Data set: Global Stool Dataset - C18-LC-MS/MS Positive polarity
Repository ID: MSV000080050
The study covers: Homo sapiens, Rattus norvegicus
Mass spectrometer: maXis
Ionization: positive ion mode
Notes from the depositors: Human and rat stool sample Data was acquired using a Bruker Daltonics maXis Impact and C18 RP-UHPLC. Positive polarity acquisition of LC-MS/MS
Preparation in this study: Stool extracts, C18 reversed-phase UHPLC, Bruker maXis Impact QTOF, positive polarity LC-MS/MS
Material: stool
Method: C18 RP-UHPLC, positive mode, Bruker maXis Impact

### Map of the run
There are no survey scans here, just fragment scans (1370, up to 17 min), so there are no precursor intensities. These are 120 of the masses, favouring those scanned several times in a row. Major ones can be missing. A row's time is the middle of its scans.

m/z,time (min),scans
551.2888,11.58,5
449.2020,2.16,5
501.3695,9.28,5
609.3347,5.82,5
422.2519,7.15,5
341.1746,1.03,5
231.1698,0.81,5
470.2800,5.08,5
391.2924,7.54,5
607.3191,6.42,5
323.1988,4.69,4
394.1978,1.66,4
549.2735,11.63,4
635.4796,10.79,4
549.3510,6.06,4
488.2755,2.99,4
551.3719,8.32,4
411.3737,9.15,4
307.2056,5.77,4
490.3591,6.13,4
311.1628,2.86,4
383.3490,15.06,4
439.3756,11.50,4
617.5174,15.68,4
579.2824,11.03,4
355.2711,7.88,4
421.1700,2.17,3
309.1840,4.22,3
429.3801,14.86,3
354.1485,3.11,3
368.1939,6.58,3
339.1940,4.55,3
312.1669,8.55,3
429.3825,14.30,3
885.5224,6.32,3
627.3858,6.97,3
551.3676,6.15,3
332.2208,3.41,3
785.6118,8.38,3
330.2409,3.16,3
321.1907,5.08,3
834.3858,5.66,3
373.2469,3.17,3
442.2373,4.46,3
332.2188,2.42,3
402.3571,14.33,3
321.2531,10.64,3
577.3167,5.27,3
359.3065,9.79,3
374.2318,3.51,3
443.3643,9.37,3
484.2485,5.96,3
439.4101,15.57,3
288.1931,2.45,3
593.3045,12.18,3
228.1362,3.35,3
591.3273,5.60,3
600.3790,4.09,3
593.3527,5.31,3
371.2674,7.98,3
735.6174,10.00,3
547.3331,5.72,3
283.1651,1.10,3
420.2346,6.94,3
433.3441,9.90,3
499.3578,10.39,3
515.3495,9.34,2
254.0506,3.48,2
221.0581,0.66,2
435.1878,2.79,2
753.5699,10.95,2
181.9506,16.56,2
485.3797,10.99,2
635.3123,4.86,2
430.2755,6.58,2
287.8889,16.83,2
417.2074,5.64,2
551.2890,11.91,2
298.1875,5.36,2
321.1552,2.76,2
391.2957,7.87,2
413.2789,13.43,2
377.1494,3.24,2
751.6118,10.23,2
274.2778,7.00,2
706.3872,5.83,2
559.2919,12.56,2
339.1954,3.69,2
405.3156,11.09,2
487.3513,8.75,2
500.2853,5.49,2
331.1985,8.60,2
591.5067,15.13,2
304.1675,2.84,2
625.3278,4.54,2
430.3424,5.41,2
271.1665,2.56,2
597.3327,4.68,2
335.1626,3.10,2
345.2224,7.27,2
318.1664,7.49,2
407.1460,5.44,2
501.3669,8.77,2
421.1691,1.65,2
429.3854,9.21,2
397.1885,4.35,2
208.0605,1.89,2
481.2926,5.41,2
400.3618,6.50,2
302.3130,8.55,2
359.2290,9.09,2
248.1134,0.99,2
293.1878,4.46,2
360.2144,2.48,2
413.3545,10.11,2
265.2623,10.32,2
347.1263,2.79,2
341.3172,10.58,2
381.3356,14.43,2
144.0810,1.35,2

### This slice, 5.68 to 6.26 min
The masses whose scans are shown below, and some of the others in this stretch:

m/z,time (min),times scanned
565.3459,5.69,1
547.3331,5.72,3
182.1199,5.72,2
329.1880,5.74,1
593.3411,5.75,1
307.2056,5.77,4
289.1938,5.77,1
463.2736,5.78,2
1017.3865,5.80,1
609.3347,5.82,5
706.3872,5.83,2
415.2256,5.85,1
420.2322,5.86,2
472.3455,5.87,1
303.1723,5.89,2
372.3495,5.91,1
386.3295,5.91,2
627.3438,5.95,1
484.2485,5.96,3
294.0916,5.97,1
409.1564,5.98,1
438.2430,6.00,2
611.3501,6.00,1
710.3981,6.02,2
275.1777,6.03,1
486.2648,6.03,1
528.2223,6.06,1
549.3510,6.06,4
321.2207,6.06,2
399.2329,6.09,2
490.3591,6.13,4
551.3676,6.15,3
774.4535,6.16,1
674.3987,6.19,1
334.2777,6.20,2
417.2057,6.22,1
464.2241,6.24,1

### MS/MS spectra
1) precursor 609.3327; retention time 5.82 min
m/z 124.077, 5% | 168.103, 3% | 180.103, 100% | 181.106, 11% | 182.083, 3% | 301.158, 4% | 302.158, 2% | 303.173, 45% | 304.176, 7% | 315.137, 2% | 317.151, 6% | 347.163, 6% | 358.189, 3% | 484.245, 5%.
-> C33H45N4O7+; most likely C33H44N4O7 as [M+H]+. No structure assigned.

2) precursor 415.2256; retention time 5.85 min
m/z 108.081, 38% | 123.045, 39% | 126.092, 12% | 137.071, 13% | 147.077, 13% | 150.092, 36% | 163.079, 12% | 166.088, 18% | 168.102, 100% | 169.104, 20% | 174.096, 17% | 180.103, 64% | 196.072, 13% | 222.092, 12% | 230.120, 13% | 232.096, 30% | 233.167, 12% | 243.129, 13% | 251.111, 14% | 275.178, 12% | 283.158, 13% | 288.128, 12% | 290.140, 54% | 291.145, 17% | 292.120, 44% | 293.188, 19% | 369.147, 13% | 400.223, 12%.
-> Ion formula probably C23H31N2O5+. This scan alone may not settle the call.
Peaks:
  108.081: C7H10N+
  123.045: C7H7O2+
  126.092: C7H12NO+
  137.071: C7H9N2O+
  147.077: C5H11N2O3+
  168.102: C9H14NO2+
  222.092: C15H12NO+
  232.096: C13H14NO3+
  275.178: C21H23+
  290.140: C16H20NO4+
  292.120: C15H18NO5+
  293.188: C21H25O+

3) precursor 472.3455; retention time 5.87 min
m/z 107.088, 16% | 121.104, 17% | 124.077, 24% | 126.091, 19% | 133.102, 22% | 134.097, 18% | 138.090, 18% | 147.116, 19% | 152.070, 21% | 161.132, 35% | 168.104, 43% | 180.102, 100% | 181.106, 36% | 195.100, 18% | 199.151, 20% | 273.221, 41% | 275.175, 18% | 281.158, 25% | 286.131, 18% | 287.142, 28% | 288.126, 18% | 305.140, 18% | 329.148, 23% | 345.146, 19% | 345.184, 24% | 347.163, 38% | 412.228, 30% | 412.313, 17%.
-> Ion formula probably C29H46NO4+. This scan alone may not settle the call. Some main peaks are unassigned, so the spectrum may be mixed.

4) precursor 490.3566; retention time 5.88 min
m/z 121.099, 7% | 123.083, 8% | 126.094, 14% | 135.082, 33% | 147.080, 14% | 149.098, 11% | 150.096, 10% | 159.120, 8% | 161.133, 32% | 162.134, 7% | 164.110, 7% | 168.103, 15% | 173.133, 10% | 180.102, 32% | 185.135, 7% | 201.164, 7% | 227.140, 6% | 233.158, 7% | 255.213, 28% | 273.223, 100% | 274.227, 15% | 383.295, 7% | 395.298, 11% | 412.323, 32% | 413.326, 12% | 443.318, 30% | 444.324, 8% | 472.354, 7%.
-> C29H48NO5+; most likely C29H47NO5 as [M+H]+. No structure assigned. Class: Steroids and steroid derivatives.
Possible structures for C29H47NO5 [M+H]+ (probability):
  CC(=O)OC1CC(CO)CNC12OC1CC3C4CCC5CC(O)CCC5(C)C4CCC3(C)C1C2C (in silico): 0.10
  not listed: 0.90
Peaks:
  147.080: C10H11O+
  161.133: C12H17+
  168.103: C9H14NO2+
  173.133: C13H17+
  180.102: C10H14NO2+
  201.164: C15H21+
  273.223: C19H29O+
  383.295: C26H39O2+
  412.323: C27H42NO2+ (loss of C2H6O3)
  443.318: C28H43O4+ (loss of CH5NO)

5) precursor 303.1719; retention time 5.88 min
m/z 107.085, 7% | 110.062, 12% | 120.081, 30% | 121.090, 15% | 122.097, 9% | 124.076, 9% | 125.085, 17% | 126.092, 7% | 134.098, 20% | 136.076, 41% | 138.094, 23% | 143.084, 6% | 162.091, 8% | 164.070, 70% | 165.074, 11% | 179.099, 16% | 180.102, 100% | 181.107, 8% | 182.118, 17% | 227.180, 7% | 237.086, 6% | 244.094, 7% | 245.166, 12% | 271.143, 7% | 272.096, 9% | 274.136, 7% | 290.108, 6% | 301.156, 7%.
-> Ion formula probably C17H23N2O3+. This scan alone may not settle the call.
Peaks:
  107.085: C8H11+
  120.081: C8H10N+
  122.097: C8H12N+
  124.076: C7H10NO+
  126.092: C7H12NO+
  136.076: C8H10NO+
  143.084: C11H11+
  162.091: C10H12NO+
  164.070: C9H10NO2+
  180.102: C10H14NO2+
  182.118: C10H16NO2+
  245.166: C15H21N2O+ (loss of C2H2O2)
  271.143: C16H19N2O2+ (loss of CH4O)

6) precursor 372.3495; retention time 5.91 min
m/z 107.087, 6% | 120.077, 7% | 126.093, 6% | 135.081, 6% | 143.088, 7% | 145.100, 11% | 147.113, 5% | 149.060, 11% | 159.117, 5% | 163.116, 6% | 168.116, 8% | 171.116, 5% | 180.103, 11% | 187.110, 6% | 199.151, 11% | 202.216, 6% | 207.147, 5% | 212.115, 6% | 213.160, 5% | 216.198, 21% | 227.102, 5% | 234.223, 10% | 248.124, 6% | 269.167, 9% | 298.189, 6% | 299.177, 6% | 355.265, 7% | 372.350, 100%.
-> Fragments with one fitting formula: 171.116 C13H15+, 159.117 C12H15+, 107.087 C8H11+.

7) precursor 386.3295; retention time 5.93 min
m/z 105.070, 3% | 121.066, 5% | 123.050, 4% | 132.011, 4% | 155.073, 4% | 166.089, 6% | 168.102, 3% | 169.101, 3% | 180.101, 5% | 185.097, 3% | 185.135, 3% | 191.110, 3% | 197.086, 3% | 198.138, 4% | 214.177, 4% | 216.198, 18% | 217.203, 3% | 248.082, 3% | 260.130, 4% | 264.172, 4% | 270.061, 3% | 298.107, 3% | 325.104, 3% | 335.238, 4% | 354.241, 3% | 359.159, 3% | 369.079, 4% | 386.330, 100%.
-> Fragments with one fitting formula: 169.101 C13H13+, 105.070 C8H9+.

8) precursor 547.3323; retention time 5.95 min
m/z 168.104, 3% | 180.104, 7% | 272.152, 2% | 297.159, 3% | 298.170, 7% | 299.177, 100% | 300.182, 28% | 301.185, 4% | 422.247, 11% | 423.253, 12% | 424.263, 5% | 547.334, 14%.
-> Ion formula probably C32H43N4O4+. This scan alone may not settle the call.
Peaks:
  299.177: C23H23+
  422.247: C30H32NO+
  423.253: C27H35O4+
  424.263: C30H34NO+

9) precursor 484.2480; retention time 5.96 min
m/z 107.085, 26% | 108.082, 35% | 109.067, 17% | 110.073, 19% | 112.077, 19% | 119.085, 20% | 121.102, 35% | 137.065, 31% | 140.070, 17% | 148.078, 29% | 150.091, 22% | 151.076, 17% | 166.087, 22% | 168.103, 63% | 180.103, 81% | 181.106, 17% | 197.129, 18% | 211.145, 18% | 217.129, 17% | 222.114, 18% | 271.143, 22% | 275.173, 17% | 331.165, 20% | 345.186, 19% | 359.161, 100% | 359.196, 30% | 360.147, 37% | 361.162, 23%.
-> C26H34N3O6+; most likely C26H33N3O6 as [M+H]+. No structure assigned. Class: Tetrapyrroles and derivatives. This scan alone may not settle the call.
Peaks:
  107.085: C8H11+
  119.085: C9H11+
  121.102: C9H13+
  140.070: C7H10NO2+
  150.091: C9H12NO+
  151.076: C9H11O2+
  166.087: C9H12NO2+
  168.103: C9H14NO2+
  197.129: C10H17N2O2+
  211.145: C11H19N2O2+
  271.143: C16H19N2O2+
  331.165: C18H23N2O4+
  345.186: C24H25O2+
  359.196: C20H27N2O4+
  361.162: C20H25O6+

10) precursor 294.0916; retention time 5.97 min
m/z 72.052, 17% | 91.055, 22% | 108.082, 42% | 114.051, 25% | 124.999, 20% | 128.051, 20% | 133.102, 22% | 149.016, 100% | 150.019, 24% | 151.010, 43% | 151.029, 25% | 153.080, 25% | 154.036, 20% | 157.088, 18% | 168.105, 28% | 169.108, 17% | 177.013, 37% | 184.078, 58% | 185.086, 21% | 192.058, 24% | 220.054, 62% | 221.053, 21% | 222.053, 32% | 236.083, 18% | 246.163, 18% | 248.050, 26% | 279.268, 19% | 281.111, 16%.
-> Ion formula probably C15H14F2NO3+. This scan alone may not settle the call. Some main peaks are unassigned, so the spectrum may be mixed.

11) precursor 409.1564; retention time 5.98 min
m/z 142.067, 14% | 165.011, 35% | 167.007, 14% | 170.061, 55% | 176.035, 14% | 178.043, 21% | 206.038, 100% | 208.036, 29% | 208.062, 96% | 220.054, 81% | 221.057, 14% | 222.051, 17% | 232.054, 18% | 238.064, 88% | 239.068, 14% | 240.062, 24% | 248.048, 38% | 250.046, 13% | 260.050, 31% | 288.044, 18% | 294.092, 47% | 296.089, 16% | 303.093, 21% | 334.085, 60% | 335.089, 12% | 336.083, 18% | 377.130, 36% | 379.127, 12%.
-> amlodipine, CCOC(=O)C1=C(COCCN)NC(C)=C(C(=O)OC)C1c1ccccc1Cl; C20H25ClN2O5, [M+H]+. No standard was run.
Possible structures for C20H25ClN2O5 [M+H]+ (probability):
  amlodipine, CCOC(=O)C1=C(COCCN)NC(C)=C(C(=O)OC)C1c1ccccc1Cl: 0.97
  not listed: 0.03
Peaks:
  208.036: C7H11ClNO4+
  220.054: C12H11ClNO+
  222.051: C8H13ClNO4+
  232.054: C13H11ClNO+
  238.064: C12H13ClNO2+
  240.062: C8H15ClNO5+
  248.048: C13H11ClNO2+
  250.046: C9H13ClNO5+

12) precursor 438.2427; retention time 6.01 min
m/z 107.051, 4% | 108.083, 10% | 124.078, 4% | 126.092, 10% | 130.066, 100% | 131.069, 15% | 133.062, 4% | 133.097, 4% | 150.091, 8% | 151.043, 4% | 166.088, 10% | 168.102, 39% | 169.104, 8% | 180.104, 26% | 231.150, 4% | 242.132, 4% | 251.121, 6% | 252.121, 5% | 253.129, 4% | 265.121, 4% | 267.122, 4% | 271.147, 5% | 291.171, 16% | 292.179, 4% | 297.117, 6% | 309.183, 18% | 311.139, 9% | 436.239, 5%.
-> Fragments with one fitting formula: 130.066 C9H8N+, 126.092 C7H12NO+. Possible markers: 130.066 (indole methylene).

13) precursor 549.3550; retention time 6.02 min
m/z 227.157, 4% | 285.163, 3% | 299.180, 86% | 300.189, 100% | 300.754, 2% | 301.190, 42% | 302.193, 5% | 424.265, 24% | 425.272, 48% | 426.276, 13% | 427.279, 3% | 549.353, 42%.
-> Candidate ion formulas, none certain: C27H53N2O7S+ 0.14.

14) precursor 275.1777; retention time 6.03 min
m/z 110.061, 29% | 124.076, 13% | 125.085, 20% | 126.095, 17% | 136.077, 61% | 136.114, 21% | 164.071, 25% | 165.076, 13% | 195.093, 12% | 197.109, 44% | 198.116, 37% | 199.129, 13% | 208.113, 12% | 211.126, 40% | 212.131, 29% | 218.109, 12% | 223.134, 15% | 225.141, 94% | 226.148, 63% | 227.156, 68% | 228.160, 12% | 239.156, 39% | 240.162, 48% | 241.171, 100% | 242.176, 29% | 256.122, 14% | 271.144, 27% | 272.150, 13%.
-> Reads as calcium adduct ion (CaC13H28N2Na+).

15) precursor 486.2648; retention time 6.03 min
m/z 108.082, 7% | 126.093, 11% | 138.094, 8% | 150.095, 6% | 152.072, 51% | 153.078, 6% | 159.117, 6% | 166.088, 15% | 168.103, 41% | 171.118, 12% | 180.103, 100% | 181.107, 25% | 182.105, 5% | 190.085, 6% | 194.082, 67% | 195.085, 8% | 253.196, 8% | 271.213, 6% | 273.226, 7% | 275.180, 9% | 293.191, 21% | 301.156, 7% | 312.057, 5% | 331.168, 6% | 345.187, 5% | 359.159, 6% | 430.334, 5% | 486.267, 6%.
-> Fragments with one fitting formula: 159.117 C12H15+, 108.082 C7H10N+.

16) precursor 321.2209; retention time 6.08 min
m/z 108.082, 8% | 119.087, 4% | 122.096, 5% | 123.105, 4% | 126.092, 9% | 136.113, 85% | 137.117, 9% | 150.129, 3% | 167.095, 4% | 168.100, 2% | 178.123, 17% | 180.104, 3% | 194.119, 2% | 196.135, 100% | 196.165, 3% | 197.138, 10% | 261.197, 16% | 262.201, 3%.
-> Fragments with one fitting formula: 108.082 C7H10N+.

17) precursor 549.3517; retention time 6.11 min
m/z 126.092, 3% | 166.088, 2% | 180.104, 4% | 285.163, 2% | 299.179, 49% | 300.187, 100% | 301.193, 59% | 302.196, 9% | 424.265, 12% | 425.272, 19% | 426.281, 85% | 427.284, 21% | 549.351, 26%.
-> Ion formula probably C30H49N2O7+. Another ion of the same compound would help confirm this.
Peaks:
  301.193: C23H25+
  426.281: C23H40NO6+
  549.351: C30H49N2O7+ precursor

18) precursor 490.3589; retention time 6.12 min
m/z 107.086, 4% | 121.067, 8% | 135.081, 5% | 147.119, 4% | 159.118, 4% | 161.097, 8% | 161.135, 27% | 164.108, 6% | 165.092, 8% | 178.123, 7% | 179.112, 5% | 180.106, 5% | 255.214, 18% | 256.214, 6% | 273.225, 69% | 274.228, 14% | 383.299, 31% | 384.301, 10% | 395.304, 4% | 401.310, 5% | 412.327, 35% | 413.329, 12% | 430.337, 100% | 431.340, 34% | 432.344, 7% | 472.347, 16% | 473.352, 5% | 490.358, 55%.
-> Mass differences fit H2O to 472.347, C2H4O2 to 430.337. Fragments with one fitting formula: 164.108 C10H14NO+.

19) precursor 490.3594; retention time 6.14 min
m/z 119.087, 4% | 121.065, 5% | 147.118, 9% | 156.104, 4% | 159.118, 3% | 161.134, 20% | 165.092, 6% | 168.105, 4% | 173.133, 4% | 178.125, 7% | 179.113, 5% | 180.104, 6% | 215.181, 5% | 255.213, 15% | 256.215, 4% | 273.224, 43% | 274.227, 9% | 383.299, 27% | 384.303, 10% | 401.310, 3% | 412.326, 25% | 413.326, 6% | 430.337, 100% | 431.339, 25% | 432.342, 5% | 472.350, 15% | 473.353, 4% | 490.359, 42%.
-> Mass differences fit H2O to 472.350, C2H4O2 to 430.337. Fragments with one fitting formula: 147.118 C11H15+.

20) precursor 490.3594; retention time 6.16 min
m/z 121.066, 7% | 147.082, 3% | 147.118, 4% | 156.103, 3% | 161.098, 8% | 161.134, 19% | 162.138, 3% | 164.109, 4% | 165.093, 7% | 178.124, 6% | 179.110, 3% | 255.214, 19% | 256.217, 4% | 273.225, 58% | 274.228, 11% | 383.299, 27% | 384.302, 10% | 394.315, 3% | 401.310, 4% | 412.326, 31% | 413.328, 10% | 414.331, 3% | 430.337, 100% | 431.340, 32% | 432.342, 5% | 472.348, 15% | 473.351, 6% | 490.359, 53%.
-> Candidate ion formulas, none certain: C26H52NO5S+ 0.08. Mass differences fit H2O to 472.348, C2H4O2 to 430.337. Fragments with one fitting formula: 121.066 C8H9O+.

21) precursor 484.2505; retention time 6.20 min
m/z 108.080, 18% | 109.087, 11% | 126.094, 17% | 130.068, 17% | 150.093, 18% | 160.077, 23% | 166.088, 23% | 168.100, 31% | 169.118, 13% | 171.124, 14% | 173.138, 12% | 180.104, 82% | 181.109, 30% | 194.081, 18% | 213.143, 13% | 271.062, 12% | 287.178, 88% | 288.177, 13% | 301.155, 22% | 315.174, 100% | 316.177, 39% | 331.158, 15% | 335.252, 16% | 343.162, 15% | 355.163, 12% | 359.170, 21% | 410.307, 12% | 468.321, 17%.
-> Fragments with one fitting formula: 173.138 C7H17N4O+.

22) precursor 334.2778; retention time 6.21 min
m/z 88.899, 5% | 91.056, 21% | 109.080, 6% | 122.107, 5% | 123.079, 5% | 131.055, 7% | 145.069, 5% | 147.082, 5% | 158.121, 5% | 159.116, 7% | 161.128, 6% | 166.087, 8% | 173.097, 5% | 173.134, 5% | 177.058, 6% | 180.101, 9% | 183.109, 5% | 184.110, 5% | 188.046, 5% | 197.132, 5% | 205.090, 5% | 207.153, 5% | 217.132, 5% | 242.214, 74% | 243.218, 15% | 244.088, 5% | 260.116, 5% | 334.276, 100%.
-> No annotation.

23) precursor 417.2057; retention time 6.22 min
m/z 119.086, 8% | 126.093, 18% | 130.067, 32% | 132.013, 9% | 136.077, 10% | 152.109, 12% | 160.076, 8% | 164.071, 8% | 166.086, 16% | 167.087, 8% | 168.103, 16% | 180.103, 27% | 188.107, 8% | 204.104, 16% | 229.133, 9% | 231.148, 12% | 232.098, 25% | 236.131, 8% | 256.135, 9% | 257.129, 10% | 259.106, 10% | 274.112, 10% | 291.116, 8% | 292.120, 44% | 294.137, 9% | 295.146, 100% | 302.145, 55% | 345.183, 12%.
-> Fragments with one fitting formula: 168.103 C9H14NO2+, 119.086 C9H11+.

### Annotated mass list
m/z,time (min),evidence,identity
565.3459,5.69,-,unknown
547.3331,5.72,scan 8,tentatively C32H43N4O4+
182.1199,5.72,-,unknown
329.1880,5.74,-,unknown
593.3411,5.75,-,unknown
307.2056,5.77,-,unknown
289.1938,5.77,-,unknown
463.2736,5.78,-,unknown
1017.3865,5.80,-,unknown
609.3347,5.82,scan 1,probably C33H44N4O7 [M+H]+
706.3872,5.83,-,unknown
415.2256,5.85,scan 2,tentatively C23H31N2O5+
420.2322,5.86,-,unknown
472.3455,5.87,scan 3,tentatively C29H46NO4+ (the spectrum may be mixed)
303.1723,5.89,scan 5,tentatively C17H23N2O3+
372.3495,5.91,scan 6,unknown
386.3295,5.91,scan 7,unknown
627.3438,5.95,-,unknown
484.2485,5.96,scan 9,probably C26H33N3O6 [M+H]+
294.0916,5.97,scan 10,tentatively C15H14F2NO3+ (the spectrum may be mixed)
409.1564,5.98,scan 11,"amlodipine, C20H25ClN2O5 [M+H]+"
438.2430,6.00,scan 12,unknown
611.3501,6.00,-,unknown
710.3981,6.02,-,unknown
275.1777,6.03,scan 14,probably a calcium adduct ion
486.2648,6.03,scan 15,unknown
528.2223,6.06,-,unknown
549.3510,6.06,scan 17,tentatively C30H49N2O7+
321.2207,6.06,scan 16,unknown
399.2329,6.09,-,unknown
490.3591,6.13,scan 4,probably C29H47NO5 [M+H]+
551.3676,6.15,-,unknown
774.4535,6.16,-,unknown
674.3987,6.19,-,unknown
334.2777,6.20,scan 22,unknown
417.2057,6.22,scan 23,unknown
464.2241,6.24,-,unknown